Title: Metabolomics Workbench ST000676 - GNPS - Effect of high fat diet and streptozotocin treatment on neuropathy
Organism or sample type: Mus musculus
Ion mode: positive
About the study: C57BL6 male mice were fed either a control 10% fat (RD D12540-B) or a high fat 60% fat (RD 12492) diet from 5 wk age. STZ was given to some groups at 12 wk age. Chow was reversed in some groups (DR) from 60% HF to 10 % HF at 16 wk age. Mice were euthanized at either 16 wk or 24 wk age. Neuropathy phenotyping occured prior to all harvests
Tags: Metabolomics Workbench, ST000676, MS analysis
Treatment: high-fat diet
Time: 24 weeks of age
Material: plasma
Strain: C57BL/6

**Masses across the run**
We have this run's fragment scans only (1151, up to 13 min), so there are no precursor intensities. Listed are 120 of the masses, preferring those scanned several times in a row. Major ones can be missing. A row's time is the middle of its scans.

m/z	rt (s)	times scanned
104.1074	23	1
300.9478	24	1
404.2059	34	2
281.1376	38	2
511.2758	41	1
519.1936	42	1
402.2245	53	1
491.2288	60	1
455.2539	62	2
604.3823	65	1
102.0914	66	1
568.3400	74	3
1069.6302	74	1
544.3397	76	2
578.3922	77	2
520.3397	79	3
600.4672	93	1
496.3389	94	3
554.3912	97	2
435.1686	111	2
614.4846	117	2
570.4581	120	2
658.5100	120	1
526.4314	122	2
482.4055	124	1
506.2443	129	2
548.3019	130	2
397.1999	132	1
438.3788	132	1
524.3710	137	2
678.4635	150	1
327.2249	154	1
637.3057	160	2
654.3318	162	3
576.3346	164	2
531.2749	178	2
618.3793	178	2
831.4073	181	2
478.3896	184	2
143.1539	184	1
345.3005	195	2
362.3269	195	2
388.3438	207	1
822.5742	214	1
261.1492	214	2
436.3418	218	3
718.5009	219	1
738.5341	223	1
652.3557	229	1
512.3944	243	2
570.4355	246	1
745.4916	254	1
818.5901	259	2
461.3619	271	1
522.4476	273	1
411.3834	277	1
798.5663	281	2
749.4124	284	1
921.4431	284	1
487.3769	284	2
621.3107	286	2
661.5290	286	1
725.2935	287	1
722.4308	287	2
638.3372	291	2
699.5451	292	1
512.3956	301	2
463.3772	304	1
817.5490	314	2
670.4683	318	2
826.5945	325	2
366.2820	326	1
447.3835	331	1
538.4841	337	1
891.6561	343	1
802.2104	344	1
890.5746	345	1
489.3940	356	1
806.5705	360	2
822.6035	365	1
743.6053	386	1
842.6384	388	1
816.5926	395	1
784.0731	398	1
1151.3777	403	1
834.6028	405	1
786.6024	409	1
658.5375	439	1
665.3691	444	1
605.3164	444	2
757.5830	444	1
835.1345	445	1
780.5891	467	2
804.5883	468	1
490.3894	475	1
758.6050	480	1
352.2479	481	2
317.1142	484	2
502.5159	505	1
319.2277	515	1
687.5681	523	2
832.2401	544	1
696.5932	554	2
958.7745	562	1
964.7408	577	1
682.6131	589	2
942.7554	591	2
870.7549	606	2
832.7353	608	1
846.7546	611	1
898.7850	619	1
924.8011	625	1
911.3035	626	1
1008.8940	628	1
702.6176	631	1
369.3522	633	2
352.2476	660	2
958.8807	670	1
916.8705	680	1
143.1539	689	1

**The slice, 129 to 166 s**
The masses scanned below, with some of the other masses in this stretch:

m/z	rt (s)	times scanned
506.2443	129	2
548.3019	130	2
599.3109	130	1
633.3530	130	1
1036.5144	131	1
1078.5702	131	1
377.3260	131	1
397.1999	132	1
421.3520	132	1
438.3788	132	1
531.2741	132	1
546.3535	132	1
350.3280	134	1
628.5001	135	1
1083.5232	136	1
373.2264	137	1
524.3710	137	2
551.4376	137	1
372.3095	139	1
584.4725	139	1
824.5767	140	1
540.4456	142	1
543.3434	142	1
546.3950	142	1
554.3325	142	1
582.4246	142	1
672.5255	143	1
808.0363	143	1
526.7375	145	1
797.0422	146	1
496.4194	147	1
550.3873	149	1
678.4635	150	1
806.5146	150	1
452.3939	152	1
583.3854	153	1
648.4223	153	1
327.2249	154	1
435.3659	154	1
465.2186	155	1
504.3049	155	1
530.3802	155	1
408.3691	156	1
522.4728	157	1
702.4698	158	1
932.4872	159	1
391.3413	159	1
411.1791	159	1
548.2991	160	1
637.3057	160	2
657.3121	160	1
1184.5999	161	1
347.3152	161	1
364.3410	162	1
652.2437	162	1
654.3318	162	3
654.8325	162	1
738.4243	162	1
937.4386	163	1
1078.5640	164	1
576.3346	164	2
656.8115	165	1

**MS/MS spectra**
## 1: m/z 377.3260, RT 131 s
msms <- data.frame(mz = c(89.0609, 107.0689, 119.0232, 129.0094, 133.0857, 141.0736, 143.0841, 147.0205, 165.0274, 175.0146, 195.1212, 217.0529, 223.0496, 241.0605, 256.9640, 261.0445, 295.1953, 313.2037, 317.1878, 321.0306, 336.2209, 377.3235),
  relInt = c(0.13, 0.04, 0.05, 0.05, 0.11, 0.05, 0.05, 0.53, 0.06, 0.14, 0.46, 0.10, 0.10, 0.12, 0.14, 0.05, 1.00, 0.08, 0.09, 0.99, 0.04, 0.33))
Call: Best ion formula, uncertain: C21H45O5+.

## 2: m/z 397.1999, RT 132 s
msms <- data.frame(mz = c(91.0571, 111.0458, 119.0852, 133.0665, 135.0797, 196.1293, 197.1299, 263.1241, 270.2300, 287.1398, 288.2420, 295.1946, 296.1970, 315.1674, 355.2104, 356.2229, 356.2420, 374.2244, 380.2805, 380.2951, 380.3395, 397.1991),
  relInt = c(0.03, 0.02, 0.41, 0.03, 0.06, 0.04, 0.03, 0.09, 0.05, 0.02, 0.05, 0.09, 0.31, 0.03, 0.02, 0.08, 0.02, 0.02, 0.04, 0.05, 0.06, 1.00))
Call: Best ion formula, uncertain: C24H29O5+. A better scan would help confirm this.

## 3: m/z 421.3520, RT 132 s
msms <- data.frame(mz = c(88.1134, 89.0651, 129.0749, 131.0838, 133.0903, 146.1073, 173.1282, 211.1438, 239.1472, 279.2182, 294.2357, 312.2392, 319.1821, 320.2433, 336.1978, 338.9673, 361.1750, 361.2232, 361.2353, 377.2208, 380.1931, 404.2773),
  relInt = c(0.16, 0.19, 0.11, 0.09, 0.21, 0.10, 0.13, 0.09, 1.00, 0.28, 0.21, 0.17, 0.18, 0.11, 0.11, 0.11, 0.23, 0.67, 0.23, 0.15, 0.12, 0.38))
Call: Best ion formula, uncertain: C23H49O6+. A better scan would help confirm this.

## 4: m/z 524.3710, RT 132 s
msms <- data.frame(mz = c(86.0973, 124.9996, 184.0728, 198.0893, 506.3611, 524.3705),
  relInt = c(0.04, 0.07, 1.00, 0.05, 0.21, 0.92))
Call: C26H54NO7P, seen as [M+H]+: LPC 18:0. The spectrum gives chain length, not branching or attachment site.
Peaks: 86.0973: C5H12N+; 124.9996: C2H6O4P+; 184.0728: C5H15NO4P+; 506.3611: C26H53NO6P+ loss of H2O; 524.3705: precursor

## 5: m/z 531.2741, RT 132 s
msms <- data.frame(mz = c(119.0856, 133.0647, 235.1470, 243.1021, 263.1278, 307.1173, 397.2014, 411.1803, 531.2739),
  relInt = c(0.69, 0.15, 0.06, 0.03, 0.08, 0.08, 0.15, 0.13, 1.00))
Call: Best ion formula, uncertain: C33H39O6+. This ion alone may not settle the call.
Peaks: 119.0856: C9H11+; 133.0647: C9H9O+; 235.1470: C18H19+; 243.1021: C15H15O3+; 263.1278: C15H19O4+; 307.1173: C16H19O6+; 397.2014: C24H29O5+; 411.1803: C24H27O6+; 531.2739: precursor

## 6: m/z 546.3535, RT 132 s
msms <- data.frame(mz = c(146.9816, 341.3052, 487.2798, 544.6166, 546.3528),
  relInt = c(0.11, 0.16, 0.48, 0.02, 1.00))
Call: Comes out with scan 4, and together they fit one molecule, C26H54NO7P, as [M+H]+ there and [M+Na]+ here. Probably LPC 18:0, C26H54NO7P, as [M+Na]+.
Peaks: 146.9816: C2H5NaO4P+; 341.3052: C21H41O3+; 487.2798: C23H45NaO7P+ loss of C3H9N; 546.3528: precursor

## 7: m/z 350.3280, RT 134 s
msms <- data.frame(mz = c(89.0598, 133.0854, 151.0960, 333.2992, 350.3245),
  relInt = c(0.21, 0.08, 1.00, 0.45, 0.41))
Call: [M+NH4]+ of C19H40O4; a weak lead is 2-[2-(2-tridecoxyethoxy)ethoxy]ethanol, CCCCCCCCCCCCCOCCOCCOCCO or something close to it.
Peaks: 151.0960: C6H15O4+; 333.2992: C19H41O4+ loss of NH3; 350.3245: precursor

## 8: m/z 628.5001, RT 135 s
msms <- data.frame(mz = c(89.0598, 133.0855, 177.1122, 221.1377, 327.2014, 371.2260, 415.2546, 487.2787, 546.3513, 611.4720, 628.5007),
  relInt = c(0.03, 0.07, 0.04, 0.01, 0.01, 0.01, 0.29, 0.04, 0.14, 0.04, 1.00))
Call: C32H70NO10+; most likely C32H66O10 as [M+NH4]+. No structure assigned.
Structure candidates for C32H66O10 [M+NH4]+, most likely first: CCCCCCCCCCCCCCOCCOCCOCCOCCOCCOCCOCCOCCOCCO 0.44; CCCCCCCCCCCCC(C)OCCOCCOCCOCCOCCOCCOCCOCCOCCO (in silico) 0.03; something else 0.53
Peaks: 89.0598: C4H9O2+; 133.0855: C6H13O3+; 177.1122: C8H17O4+; 221.1377: C10H21O5+; 371.2260: C16H35O9+; 415.2546: C18H39O10+; 611.4720: C32H67O10+ loss of NH3; 628.5007: precursor

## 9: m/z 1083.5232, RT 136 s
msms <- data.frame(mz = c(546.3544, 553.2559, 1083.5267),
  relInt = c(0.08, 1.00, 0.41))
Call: Best ion formula, uncertain: C66H76NaO12+. This ion alone may not settle the call. Some main peaks are unassigned, so the spectrum may be mixed.

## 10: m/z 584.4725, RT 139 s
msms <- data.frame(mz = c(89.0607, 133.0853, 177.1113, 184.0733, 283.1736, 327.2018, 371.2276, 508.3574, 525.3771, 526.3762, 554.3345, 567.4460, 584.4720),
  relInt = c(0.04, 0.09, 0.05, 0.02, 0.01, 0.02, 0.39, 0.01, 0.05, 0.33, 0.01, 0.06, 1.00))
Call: [M+NH4]+ of C30H62O9; a weak lead is CCCCCCCCCCCCCCOCCOCCOCCOCCOCCOCCOCCOCCO or something close to it. Class: Organooxygen compounds.
Structure candidates for C30H62O9 [M+NH4]+, most likely first: CCCCCCCCCCCCCCOCCOCCOCCOCCOCCOCCOCCOCCO 0.39; CCCCCCCCCCCCC(C)OCCOCCOCCOCCOCCOCCOCCOCCO (in silico) 0.05; something else 0.56
Peaks: 133.0853: C6H13O3+; 177.1113: C8H17O4+; 327.2018: C14H31O8+; 371.2276: C16H35O9+; 567.4460: C30H63O9+ loss of NH3; 584.4720: precursor

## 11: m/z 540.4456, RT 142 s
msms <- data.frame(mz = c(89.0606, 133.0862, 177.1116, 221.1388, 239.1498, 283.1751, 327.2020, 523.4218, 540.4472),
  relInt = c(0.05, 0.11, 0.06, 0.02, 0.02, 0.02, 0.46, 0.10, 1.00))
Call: C28H62NO8+; most likely C28H58O8 as [M+NH4]+. No structure assigned.
Structure candidates for C28H58O8 [M+NH4]+, most likely first: CCCCCCCCCCCCCCOCCOCCOCCOCCOCCOCCOCCO 0.26; CCCCCCCCCCCCC(C)OCCOCCOCCOCCOCCOCCOCCO (in silico) 0.06; something else 0.68
Peaks: 283.1751: C12H27O7+; 327.2020: C14H31O8+; 523.4218: C28H59O8+ loss of NH3; 540.4472: precursor

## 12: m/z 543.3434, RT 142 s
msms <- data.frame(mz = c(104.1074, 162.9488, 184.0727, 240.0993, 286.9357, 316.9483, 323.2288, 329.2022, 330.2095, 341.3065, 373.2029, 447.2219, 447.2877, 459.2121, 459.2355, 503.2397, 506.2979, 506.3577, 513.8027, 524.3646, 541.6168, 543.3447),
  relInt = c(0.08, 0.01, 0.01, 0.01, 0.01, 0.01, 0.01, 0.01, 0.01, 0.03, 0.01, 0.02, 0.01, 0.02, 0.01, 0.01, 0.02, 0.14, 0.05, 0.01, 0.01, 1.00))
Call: Best ion formula, uncertain: C27H53NaO7P+. This ion alone may not settle the call.

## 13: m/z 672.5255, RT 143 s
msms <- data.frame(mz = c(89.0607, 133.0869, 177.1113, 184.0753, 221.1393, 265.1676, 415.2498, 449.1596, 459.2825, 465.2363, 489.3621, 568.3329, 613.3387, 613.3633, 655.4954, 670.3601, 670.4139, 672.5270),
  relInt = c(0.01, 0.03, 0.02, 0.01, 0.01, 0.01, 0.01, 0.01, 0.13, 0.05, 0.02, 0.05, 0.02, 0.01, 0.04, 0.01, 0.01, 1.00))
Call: C34H74NO11+; most likely C34H70O11 as [M+NH4]+. No structure assigned.

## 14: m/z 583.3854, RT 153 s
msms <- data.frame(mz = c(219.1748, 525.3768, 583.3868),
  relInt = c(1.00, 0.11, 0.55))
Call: Best ion formula, uncertain: C33H51N4O5+.
Structure candidates for C33H47N3O5 [M+NH4]+, most likely first: CC(C)(C)c1cc(Cn2c(=O)[nH]c(=O)n(Cc3cc(C(C)(C)C)c(O)c(C(C)(C)C)c3)c2=O)cc(C(C)(C)C)c1O 0.46; something else 0.54
Peaks: 219.1748: C15H23O+; 525.3768: C31H49N4O3+ loss of C2H2O2; 583.3868: precursor

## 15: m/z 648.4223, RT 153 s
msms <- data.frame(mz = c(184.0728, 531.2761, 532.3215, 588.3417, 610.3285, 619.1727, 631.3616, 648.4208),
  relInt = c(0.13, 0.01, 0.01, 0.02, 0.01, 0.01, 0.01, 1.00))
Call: Best ion formula, uncertain: C33H63NO9P+.
Peaks: 184.0728: C5H15NO4P+; 588.3417: C30H53O9P+•; 648.4208: precursor

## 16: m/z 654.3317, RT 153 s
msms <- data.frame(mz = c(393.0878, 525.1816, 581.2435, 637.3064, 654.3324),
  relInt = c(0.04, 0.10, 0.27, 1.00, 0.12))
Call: [M+NH4]+ of C33H50O8P2; best candidate, uncertain: CC(C)(C)c1ccc(OP2(=O)OCC3(CO2)COP(=O)(Oc2ccc(C(C)(C)C)cc2C(C)(C)C)OC3)c(C(C)(C)C)c1.
Structure candidates for C33H50O8P2 [M+NH4]+, most likely first: CC(C)(C)c1ccc(OP2(=O)OCC3(CO2)COP(=O)(Oc2ccc(C(C)(C)C)cc2C(C)(C)C)OC3)c(C(C)(C)C)c1 0.63; something else 0.37
Peaks: 525.1816: C25H35O8P2+; 581.2435: C29H43O8P2+ loss of C4H11N; 637.3064: C33H51O8P2+ loss of NH3; 654.3324: precursor

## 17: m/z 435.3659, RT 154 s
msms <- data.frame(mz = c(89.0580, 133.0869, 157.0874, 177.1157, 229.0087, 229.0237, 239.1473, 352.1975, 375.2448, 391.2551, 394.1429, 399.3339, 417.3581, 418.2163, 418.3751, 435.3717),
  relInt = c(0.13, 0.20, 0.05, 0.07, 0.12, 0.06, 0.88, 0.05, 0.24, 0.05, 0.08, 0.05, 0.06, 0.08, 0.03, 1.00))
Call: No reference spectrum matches. Ranked ion formulas (unconfirmed): C24H51O6+ 0.11.

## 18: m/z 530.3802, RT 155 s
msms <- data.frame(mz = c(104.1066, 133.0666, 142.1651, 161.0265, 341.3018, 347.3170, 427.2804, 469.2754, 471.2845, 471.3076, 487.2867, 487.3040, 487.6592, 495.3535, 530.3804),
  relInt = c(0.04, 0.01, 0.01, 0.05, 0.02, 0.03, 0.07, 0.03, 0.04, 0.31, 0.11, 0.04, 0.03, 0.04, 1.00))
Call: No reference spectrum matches. No confident formula. Precursor loses C3H9N to 471.3076. By mass alone: 104.1066 C5H14NO+.

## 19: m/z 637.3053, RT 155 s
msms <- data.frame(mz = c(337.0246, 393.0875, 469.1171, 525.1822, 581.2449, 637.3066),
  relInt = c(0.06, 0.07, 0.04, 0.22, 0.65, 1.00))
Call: Appears at about the same time as scan 16, and the two masses fit one molecule, C33H50O8P2, as [M+NH4]+ there and [M+H]+ here. So this ion is probably C33H51O8P2+.
Peaks: 393.0875: C15H23O8P2+; 469.1171: C21H27O8P2+; 525.1822: C25H35O8P2+; 581.2449: C29H43O8P2+ loss of C4H8; 637.3066: precursor

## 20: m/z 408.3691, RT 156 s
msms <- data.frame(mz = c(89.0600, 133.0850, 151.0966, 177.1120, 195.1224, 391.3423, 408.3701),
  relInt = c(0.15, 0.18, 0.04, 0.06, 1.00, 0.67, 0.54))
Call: [M+NH4]+ of C22H46O5; a weak lead is 2-[2-[2-(2-tetradecoxyethoxy)ethoxy]ethoxy]ethanol, CCCCCCCCCCCCCCOCCOCCOCCOCCO or something close to it. Class: Organooxygen compounds.
Peaks: 195.1224: C8H19O5+; 391.3423: C22H47O5+ loss of NH3; 408.3701: precursor

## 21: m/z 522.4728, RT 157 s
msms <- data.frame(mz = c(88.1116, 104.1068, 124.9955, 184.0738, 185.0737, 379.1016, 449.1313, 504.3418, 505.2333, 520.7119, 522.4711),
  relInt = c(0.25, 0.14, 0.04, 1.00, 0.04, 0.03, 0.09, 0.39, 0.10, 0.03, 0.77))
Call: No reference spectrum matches. No confident formula. By mass alone: 104.1068 C5H14NO+, 88.1116 C5H14N+.

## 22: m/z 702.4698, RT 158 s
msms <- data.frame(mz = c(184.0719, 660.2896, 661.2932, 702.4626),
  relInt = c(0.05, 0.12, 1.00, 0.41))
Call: Best ion formula, uncertain: C37H69NO9P+. Some main peaks are unassigned, so the spectrum may be mixed.

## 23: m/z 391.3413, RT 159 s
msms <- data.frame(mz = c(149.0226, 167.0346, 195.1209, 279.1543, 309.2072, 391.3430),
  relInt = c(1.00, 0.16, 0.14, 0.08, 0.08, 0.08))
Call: Appears at about the same time as scan 20, and together they fit one molecule, C22H46O5, as [M+NH4]+ there and [M+H]+ here. That would make the ion C22H47O5+.

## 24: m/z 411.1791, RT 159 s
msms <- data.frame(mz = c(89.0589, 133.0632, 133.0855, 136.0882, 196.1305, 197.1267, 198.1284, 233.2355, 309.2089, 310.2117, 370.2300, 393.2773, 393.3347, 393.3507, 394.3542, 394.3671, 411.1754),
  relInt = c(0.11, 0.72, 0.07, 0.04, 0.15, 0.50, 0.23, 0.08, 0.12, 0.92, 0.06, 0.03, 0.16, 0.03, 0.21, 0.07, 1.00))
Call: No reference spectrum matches. Ranked ion formulas (unconfirmed): C20H28KN4O3+ 0.78. If right, neutral C20H28N4O3, [M+K]+. Assuming C20H28KN4O3+: assigned product ions: 309.2089 C19H25N4+, 197.1267 C10H17N2O2+.

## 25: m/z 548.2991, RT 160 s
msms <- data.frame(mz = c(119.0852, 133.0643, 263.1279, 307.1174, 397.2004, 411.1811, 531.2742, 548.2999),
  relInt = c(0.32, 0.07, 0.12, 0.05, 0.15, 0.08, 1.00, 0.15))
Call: C33H42NO6+; most likely C33H38O6 as [M+NH4]+. No structure assigned.
Peaks: 119.0852: C9H11+; 133.0643: C9H9O+; 263.1279: C15H19O4+; 307.1174: C16H19O6+; 397.2004: C24H29O5+; 411.1811: C24H27O6+; 531.2742: C33H39O6+ loss of NH3; 548.2999: precursor

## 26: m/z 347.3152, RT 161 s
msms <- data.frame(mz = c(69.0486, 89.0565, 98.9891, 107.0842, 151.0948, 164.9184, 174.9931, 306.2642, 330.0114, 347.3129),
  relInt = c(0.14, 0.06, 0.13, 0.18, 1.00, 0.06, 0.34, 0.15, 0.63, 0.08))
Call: The ion is C20H43O4+. A better scan would help confirm this.

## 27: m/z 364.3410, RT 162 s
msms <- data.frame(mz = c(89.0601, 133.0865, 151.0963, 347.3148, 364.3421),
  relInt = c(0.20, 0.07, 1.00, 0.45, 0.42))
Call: Likely 2-[2-(2-tetradecoxyethoxy)ethoxy]ethanol, CCCCCCCCCCCCCCOCCOCCOCCO or a close isomer (C20H42O4, [M+NH4]+). Class: Organooxygen compounds.
Peaks: 151.0963: C6H15O4+; 347.3148: C20H43O4+ loss of NH3; 364.3421: precursor

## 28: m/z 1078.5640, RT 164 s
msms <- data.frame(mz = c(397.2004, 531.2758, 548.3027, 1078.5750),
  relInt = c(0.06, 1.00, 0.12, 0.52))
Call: Comes out with scan 25, and the two masses fit one molecule, C33H38O6, as [M+NH4]+ there and [2M+NH4]+ here. So this ion is probably C66H80NO12+.

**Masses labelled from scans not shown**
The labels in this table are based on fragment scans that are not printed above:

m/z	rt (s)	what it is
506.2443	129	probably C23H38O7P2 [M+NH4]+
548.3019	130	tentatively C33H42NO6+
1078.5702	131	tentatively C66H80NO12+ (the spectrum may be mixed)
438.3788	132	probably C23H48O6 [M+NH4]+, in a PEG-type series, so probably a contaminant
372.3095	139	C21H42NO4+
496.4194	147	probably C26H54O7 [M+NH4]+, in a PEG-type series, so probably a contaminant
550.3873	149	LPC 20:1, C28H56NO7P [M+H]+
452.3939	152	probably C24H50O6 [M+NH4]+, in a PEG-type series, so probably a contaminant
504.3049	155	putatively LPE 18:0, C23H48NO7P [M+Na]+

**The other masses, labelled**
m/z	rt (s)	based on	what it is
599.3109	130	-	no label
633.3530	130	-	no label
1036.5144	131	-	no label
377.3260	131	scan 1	tentatively C21H45O5+
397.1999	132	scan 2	tentatively C24H29O5+
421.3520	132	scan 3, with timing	probably [M+H]+ of the molecule that gives 438.3788 (C23H48O6), in a PEG-type series, so probably a contaminant
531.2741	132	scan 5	tentatively C33H39O6+
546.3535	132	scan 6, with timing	probably [M+Na]+ of the molecule that gives 524.3710 (putatively LPC 18:0)
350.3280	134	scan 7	tentatively 2-[2-(2-tridecoxyethoxy)ethoxy]ethanol or an isomer, C19H40O4 [M+NH4]+, usually a lab contaminant
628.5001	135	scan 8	probably C32H66O10 [M+NH4]+, in a PEG-type series, so probably a contaminant
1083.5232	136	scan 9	tentatively C66H76NaO12+ (the spectrum may be mixed)
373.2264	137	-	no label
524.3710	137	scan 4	putatively LPC 18:0, C26H54NO7P [M+H]+
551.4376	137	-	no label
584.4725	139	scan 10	tentatively CCCCCCCCCCCCCCOCCOCCOCCOCCOCCOCCOCCOCCO or an isomer, C30H62O9 [M+NH4]+, usually a lab contaminant
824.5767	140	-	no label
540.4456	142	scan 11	probably C28H58O8 [M+NH4]+, in a PEG-type series, so probably a contaminant
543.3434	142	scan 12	tentatively C27H53NaO7P+
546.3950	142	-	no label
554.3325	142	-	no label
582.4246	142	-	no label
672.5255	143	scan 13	probably C34H70O11 [M+NH4]+, in a PEG-type series, so probably a contaminant
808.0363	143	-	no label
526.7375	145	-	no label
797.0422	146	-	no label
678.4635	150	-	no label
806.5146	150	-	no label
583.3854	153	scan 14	tentatively C33H51N4O5+
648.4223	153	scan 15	tentatively C33H63NO9P+
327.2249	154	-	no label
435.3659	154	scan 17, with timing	probably [M+H]+ of the molecule that gives 452.3939 (C24H50O6), in a PEG-type series, so probably a contaminant
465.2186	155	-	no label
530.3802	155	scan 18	no label
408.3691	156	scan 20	tentatively 2-[2-[2-(2-tetradecoxyethoxy)ethoxy]ethoxy]ethanol or an isomer, C22H46O5 [M+NH4]+, usually a lab contaminant
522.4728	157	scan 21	no label
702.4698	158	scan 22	tentatively C37H69NO9P+ (the spectrum may be mixed)
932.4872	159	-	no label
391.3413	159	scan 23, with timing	probably [M+H]+ of the molecule that gives 408.3691 (C22H46O5), usually a lab contaminant
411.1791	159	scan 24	no label
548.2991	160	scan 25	probably C33H38O6 [M+NH4]+
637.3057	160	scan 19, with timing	probably [M+H]+ of the molecule that gives 654.3318 (C33H50O8P2), usually a lab contaminant
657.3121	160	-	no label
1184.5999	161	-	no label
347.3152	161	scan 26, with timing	probably [M+H]+ of the molecule that gives 364.3410 (likely 2-[2-(2-tetradecoxyethoxy)ethoxy]ethanol or an isomer), usually a lab contaminant
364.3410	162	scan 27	likely 2-[2-(2-tetradecoxyethoxy)ethoxy]ethanol or an isomer, C20H42O4 [M+NH4]+, usually a lab contaminant
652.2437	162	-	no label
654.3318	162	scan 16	tentatively CC(C)(C)c1ccc(OP2(=O)OCC3(CO2)COP(=O)(Oc2ccc(C(C)(C)C)cc2C(C)(C)C)OC3)c(C(C)(C)C)c1, C33H50O8P2 [M+NH4]+, usually a lab contaminant
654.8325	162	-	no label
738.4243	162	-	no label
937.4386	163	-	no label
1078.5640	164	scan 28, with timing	probably [2M+NH4]+ of the molecule that gives 548.2991 (C33H38O6)
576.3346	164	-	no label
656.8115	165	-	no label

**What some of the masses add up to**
- At 132 s, 2 masses probably come from one molecule, C23H48O6, in a PEG-type series, so probably a contaminant: 438.3788 [M+NH4]+ and 421.3520 [M+H]+.
- At 137 s, 2 masses probably come from one molecule, putatively LPC 18:0 (C26H54NO7P): 524.3710 [M+H]+ and 546.3535 [M+Na]+.
- At 152 s, 2 masses probably come from one molecule, C24H50O6, in a PEG-type series, so probably a contaminant: 452.3939 [M+NH4]+ and 435.3659 [M+H]+.
- At 156 s, 2 masses probably come from one molecule, tentatively 2-[2-[2-(2-tetradecoxyethoxy)ethoxy]ethoxy]ethanol or an isomer (C22H46O5), usually a lab contaminant: 408.3691 [M+NH4]+ and 391.3413 [M+H]+.
- At 160 s, 2 masses probably come from one molecule, C33H38O6: 548.2991 [M+NH4]+ and 1078.5640 [2M+NH4]+.
- At 162 s, 2 masses probably come from one molecule, likely 2-[2-(2-tetradecoxyethoxy)ethoxy]ethanol or an isomer (C20H42O4), usually a lab contaminant: 364.3410 [M+NH4]+ and 347.3152 [M+H]+.
- At 162 s, 2 masses probably come from one molecule, tentatively CC(C)(C)c1ccc(OP2(=O)OCC3(CO2)COP(=O)(Oc2ccc(C(C)(C)C)cc2C(C)(C)C)OC3)c(C(C)(C)C)c1 (C33H50O8P2), usually a lab contaminant: 654.3318 [M+NH4]+ and 637.3057 [M+H]+.